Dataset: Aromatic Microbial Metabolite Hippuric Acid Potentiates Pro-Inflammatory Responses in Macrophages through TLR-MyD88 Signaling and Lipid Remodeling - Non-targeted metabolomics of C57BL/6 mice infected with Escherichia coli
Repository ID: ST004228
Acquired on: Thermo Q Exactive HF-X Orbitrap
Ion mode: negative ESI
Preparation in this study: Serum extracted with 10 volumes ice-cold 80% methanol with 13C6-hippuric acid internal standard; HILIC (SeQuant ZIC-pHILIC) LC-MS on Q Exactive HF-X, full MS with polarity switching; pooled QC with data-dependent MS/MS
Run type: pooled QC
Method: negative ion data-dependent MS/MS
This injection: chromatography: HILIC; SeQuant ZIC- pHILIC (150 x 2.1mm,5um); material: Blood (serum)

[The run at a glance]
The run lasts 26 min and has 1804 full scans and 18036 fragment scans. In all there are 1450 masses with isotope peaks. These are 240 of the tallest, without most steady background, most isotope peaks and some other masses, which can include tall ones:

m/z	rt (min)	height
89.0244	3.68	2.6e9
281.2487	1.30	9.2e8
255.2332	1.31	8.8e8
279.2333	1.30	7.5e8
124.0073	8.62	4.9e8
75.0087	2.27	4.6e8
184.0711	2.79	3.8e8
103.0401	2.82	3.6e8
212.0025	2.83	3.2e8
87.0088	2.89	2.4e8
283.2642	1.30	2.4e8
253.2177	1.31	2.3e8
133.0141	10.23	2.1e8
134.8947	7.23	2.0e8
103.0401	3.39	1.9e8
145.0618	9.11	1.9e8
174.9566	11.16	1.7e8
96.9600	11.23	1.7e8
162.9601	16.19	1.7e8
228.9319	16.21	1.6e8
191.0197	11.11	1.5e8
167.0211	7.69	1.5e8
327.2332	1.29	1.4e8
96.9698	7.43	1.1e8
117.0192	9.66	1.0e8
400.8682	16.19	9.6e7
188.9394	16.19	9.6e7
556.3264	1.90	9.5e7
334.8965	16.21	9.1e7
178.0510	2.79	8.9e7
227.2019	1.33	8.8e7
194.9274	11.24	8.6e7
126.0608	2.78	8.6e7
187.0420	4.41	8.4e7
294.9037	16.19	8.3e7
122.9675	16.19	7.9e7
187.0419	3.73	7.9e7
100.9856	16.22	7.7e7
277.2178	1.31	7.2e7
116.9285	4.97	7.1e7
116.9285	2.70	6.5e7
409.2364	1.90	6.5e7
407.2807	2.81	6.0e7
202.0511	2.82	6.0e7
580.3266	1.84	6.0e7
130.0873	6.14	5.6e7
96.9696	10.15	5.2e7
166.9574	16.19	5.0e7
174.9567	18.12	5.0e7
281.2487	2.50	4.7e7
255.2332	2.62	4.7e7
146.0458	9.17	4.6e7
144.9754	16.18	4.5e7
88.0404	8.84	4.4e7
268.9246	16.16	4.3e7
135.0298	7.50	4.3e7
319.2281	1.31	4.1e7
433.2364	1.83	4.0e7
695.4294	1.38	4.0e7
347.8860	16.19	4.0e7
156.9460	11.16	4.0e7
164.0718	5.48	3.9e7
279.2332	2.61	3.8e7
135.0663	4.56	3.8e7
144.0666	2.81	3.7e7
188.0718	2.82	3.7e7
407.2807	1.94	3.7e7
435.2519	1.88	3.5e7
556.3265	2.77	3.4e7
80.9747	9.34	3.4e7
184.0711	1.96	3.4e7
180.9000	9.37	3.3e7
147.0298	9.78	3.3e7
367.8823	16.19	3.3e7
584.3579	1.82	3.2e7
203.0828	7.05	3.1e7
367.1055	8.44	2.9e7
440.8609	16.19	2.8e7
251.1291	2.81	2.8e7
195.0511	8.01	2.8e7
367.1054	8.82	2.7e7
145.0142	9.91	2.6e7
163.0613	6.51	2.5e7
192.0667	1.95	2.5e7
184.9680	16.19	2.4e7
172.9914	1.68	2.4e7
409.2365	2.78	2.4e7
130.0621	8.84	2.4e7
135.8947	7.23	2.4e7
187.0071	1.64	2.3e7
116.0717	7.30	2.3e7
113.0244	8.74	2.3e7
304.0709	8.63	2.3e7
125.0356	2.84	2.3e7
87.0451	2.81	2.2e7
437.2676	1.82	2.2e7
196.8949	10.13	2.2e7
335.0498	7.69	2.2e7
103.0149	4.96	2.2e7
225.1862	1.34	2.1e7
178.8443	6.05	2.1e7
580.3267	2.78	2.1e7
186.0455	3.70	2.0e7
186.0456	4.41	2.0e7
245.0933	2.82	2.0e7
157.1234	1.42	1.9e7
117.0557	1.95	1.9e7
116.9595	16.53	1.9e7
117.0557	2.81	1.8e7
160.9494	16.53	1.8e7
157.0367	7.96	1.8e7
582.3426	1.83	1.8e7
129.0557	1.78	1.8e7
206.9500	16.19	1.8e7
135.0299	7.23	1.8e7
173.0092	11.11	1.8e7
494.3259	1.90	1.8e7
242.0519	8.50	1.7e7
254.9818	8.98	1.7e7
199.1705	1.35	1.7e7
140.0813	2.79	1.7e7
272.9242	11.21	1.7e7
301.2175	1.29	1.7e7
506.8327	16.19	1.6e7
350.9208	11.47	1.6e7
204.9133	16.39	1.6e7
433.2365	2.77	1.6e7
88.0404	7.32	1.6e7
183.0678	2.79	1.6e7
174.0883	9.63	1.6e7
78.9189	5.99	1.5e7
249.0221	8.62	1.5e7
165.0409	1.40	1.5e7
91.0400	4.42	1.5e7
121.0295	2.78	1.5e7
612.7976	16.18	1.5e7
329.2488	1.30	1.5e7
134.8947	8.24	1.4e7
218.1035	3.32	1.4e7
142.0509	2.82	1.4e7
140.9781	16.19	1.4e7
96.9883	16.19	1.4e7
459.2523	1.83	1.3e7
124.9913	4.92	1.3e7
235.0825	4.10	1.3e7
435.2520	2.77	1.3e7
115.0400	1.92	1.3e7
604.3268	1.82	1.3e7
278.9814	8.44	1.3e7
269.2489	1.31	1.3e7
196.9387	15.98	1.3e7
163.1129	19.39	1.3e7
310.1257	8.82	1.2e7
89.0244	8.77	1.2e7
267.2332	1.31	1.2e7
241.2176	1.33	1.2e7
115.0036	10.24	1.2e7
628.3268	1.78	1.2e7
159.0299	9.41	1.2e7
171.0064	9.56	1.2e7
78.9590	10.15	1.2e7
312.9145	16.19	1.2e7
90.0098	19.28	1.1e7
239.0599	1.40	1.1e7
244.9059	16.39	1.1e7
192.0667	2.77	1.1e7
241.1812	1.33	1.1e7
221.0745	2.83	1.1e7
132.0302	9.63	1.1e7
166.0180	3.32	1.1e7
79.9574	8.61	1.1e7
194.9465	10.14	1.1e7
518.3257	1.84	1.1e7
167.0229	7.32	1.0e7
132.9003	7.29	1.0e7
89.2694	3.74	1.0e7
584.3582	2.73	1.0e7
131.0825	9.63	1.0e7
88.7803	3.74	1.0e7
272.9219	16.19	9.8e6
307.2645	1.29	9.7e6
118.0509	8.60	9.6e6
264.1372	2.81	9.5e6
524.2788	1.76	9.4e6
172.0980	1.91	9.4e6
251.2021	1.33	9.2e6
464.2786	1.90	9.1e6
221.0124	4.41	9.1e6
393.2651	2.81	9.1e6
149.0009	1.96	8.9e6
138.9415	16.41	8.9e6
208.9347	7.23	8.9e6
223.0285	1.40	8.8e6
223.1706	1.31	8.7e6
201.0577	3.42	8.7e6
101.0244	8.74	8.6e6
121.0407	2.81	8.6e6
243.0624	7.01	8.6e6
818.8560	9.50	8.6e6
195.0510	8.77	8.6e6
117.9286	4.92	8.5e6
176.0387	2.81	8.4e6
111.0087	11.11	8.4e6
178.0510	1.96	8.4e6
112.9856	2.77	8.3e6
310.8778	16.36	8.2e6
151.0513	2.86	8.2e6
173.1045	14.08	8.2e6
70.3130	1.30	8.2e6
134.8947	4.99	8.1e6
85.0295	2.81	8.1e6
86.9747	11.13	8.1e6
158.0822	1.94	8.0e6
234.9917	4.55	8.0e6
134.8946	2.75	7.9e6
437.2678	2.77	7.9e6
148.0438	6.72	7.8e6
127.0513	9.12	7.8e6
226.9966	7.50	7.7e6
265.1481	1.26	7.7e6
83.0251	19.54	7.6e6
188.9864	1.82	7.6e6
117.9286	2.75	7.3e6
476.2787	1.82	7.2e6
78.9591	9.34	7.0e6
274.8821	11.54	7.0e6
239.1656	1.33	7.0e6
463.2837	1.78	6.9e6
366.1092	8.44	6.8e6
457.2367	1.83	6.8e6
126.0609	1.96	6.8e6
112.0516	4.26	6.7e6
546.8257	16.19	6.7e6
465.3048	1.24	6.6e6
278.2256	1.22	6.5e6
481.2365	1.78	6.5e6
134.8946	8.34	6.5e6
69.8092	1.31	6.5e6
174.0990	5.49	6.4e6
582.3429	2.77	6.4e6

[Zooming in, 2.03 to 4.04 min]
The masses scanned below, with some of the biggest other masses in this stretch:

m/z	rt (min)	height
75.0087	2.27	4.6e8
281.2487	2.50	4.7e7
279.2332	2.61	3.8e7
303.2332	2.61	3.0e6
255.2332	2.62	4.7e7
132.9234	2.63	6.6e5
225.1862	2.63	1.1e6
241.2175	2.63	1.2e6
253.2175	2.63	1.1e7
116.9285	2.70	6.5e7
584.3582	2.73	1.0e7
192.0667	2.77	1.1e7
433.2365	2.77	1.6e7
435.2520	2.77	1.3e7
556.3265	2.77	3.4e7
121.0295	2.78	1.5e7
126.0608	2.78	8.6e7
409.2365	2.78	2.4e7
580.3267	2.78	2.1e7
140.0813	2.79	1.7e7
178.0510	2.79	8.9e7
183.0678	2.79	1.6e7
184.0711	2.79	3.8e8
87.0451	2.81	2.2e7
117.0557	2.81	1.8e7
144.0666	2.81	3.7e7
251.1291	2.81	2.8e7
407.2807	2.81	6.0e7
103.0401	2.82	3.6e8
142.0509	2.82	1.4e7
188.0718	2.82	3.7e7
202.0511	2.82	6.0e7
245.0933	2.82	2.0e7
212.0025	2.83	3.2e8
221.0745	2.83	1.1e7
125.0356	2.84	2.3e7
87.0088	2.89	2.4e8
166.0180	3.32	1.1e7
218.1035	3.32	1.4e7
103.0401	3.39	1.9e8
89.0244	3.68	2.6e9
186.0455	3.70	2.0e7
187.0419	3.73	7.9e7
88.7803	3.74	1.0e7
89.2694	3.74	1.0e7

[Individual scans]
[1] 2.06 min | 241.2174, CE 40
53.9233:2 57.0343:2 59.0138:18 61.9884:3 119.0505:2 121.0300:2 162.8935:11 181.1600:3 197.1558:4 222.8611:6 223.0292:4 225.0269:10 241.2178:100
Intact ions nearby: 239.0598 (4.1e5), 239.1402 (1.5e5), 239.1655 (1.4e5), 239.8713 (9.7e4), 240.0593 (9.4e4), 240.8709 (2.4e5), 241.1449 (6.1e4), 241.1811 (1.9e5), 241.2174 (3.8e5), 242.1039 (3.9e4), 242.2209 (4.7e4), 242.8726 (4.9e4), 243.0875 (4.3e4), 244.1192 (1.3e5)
Ion formula C15H29O2-; adduct and structure open. May be an in-source fragment. The spectrum may be mixed.

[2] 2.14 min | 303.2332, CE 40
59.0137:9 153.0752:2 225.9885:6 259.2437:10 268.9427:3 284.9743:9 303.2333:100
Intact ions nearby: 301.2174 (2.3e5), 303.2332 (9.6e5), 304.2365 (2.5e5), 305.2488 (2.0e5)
Probably FA 20:4, C20H32O2, as [M-H]-.

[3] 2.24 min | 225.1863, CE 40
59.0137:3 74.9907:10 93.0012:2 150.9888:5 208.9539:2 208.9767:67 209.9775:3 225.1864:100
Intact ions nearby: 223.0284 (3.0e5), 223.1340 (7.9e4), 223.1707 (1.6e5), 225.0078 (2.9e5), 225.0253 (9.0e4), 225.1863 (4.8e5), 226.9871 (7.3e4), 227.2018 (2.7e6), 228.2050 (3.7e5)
Ion formula C14H25O2-; adduct and structure open.

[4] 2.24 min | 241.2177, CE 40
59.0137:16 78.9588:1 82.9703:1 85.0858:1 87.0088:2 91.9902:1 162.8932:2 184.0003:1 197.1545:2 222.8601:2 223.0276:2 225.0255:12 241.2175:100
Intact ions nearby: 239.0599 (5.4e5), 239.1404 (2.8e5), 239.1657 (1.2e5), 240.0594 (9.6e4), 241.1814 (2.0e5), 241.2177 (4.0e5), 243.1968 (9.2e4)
Ion formula C15H29O2-; adduct and structure open. May be an in-source fragment. Confidence 0.95.
Peaks: 241.2175 C15H29O2- (precursor); 197.1545 C12H21O2- (loss of C3H8); 59.0137 C2H3O2- (loss of C13H26)

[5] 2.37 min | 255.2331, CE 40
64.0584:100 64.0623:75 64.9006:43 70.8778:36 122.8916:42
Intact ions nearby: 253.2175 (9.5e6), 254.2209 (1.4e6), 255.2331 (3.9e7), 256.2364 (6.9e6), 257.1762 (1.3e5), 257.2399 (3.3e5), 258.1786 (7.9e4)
Best ion formula, uncertain: C16H31O2-. May be an in-source fragment. Some main peaks are unassigned, so the spectrum may be mixed.

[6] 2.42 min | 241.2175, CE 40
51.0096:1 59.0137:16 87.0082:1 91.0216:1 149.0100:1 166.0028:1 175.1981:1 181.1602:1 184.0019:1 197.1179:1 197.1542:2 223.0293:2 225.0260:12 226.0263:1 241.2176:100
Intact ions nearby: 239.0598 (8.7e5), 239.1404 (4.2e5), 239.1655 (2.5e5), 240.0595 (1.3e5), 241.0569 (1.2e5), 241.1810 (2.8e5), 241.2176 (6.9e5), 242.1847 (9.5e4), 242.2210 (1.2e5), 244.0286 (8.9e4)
Ion formula C15H29O2-; adduct and structure open. May be an in-source fragment. Confidence 0.95.
Peaks: 241.2176 C15H29O2- (precursor); 197.1542 C12H21O2- (loss of C3H8); 181.1602 C12H21O- (loss of C3H8O); 59.0137 C2H3O2- (loss of C13H26)

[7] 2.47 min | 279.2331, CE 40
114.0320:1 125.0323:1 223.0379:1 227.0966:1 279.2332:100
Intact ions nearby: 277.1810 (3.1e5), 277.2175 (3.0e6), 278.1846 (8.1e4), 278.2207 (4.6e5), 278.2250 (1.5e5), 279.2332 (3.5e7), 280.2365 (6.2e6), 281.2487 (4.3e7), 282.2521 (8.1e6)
Best ion formula, uncertain: C18H31O2-.

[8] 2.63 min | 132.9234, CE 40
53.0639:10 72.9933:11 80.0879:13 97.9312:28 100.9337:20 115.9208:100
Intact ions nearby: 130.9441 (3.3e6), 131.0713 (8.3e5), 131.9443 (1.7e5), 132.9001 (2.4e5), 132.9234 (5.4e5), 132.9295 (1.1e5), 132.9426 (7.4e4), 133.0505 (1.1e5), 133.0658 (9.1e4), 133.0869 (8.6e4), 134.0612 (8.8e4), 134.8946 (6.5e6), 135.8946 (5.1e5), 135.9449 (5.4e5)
Likely inorganic or metal-containing ion. Confidence 0.65. The spectrum may be mixed.

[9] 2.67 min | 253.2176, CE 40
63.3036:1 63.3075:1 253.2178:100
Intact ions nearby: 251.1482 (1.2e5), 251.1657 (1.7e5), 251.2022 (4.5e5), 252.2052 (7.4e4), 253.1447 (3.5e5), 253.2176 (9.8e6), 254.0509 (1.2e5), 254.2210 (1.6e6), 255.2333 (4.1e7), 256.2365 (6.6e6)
Ion formula C16H29O2-; adduct and structure open. This scan alone may not settle the call.

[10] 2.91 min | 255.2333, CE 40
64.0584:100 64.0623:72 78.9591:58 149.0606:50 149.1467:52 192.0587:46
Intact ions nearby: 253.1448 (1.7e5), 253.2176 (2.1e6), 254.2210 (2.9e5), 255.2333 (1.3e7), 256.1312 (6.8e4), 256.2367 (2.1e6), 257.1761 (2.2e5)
Best ion formula, uncertain: C16H31O2-. This scan alone may not settle the call. Some main peaks are unassigned, so the spectrum may be mixed.

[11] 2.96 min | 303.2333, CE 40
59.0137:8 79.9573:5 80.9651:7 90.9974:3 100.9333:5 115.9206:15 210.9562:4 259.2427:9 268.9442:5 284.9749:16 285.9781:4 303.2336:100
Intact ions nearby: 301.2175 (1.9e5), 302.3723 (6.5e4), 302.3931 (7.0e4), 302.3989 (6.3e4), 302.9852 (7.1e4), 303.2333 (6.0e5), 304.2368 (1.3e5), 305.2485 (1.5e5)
Best ion formula, uncertain: C20H31O2-. This spectrum alone may not be enough to confirm it.

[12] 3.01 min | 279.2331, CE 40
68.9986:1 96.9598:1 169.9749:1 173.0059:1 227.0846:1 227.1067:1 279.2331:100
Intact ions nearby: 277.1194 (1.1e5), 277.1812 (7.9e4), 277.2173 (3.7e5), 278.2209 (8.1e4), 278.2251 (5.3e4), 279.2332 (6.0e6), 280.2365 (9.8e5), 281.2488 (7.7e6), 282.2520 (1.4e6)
Best ion formula, uncertain: C18H31O2-.

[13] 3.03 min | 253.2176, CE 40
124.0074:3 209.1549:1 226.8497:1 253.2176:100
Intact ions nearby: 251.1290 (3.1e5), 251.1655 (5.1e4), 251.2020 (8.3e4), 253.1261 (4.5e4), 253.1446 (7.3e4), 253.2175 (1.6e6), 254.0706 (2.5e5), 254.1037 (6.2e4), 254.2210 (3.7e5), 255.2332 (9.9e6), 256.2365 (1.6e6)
Best ion formula, uncertain: C16H29O2-.

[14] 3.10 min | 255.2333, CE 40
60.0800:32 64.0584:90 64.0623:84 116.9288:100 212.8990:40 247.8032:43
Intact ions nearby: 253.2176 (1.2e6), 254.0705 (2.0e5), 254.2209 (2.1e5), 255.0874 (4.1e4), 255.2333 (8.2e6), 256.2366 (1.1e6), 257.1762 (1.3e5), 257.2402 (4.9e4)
Best ion formula, uncertain: C16H31O2-. May be an in-source fragment. Some main peaks are unassigned, so the spectrum may be mixed.

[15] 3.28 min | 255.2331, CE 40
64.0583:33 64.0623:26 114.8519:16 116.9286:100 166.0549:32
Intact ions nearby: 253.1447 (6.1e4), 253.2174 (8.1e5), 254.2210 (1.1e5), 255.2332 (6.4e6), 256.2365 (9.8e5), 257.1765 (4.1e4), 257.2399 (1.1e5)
Best ion formula, uncertain: C16H31O2-. Some main peaks are unassigned, so the spectrum may be mixed.

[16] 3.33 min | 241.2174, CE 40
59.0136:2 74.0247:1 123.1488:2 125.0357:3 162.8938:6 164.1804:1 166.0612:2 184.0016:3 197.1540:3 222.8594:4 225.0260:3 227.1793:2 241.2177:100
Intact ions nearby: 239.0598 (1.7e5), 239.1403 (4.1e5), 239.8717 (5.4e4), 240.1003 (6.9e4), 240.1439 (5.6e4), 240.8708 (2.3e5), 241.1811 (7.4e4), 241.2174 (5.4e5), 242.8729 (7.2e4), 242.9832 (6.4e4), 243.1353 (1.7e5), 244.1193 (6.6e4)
Ion C15H29O2-, likely [M-H]- of C15H30O2; structure open.

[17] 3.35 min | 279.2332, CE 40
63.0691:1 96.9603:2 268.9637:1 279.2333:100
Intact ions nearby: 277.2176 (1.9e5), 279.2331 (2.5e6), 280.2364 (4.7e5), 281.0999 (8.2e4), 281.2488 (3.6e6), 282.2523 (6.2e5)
Best ion formula, uncertain: C18H31O2-.

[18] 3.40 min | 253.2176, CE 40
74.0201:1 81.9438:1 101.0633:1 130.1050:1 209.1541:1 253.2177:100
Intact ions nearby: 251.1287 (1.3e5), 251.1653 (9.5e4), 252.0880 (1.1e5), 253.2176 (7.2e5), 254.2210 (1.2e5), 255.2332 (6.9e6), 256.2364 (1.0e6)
Ion C16H29O2-, likely [M-H]- of C16H30O2; structure open.

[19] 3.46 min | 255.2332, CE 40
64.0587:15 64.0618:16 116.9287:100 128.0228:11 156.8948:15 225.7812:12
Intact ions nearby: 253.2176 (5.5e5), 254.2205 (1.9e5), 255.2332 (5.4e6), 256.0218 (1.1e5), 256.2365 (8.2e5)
Ion C16H31O2-, likely [M-H]- of C16H32O2; structure open. Some main peaks are unassigned, so the spectrum may be mixed.

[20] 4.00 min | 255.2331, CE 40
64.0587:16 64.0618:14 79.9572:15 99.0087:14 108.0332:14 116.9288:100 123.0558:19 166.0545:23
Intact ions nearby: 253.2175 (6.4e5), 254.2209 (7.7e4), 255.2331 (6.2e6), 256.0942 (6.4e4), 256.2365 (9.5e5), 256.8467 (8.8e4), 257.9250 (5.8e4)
Best ion formula, uncertain: C16H31O2-. May be an in-source fragment. Some main peaks are unassigned, so the spectrum may be mixed.

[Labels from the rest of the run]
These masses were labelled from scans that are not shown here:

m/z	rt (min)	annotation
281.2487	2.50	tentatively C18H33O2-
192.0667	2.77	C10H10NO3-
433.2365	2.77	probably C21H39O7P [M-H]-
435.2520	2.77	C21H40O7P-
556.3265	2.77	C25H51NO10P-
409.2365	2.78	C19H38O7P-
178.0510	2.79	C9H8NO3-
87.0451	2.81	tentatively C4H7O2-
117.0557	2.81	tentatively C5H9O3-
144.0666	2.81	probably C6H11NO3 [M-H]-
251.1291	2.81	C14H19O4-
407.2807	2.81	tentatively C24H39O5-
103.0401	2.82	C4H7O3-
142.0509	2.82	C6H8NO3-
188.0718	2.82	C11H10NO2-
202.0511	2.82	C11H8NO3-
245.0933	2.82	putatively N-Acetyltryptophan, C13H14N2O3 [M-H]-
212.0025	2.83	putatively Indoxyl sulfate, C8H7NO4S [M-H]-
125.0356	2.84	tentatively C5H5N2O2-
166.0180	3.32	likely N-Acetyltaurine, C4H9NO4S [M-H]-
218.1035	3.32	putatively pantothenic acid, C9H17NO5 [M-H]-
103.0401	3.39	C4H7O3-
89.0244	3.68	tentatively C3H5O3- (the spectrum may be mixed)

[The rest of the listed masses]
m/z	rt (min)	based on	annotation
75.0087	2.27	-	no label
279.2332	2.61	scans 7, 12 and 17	tentatively C18H31O2-
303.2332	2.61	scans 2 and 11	likely FA 20:4, C20H32O2 [M-H]-
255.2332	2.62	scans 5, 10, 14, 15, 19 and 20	probably C16H32O2 [M-H]- (the spectrum may be mixed)
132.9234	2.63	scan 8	probably an inorganic or metal-containing ion
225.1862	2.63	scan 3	probably C14H25O2-
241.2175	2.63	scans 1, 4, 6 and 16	probably C15H30O2 [M-H]-
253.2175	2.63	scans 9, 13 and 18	probably C16H30O2 [M-H]-
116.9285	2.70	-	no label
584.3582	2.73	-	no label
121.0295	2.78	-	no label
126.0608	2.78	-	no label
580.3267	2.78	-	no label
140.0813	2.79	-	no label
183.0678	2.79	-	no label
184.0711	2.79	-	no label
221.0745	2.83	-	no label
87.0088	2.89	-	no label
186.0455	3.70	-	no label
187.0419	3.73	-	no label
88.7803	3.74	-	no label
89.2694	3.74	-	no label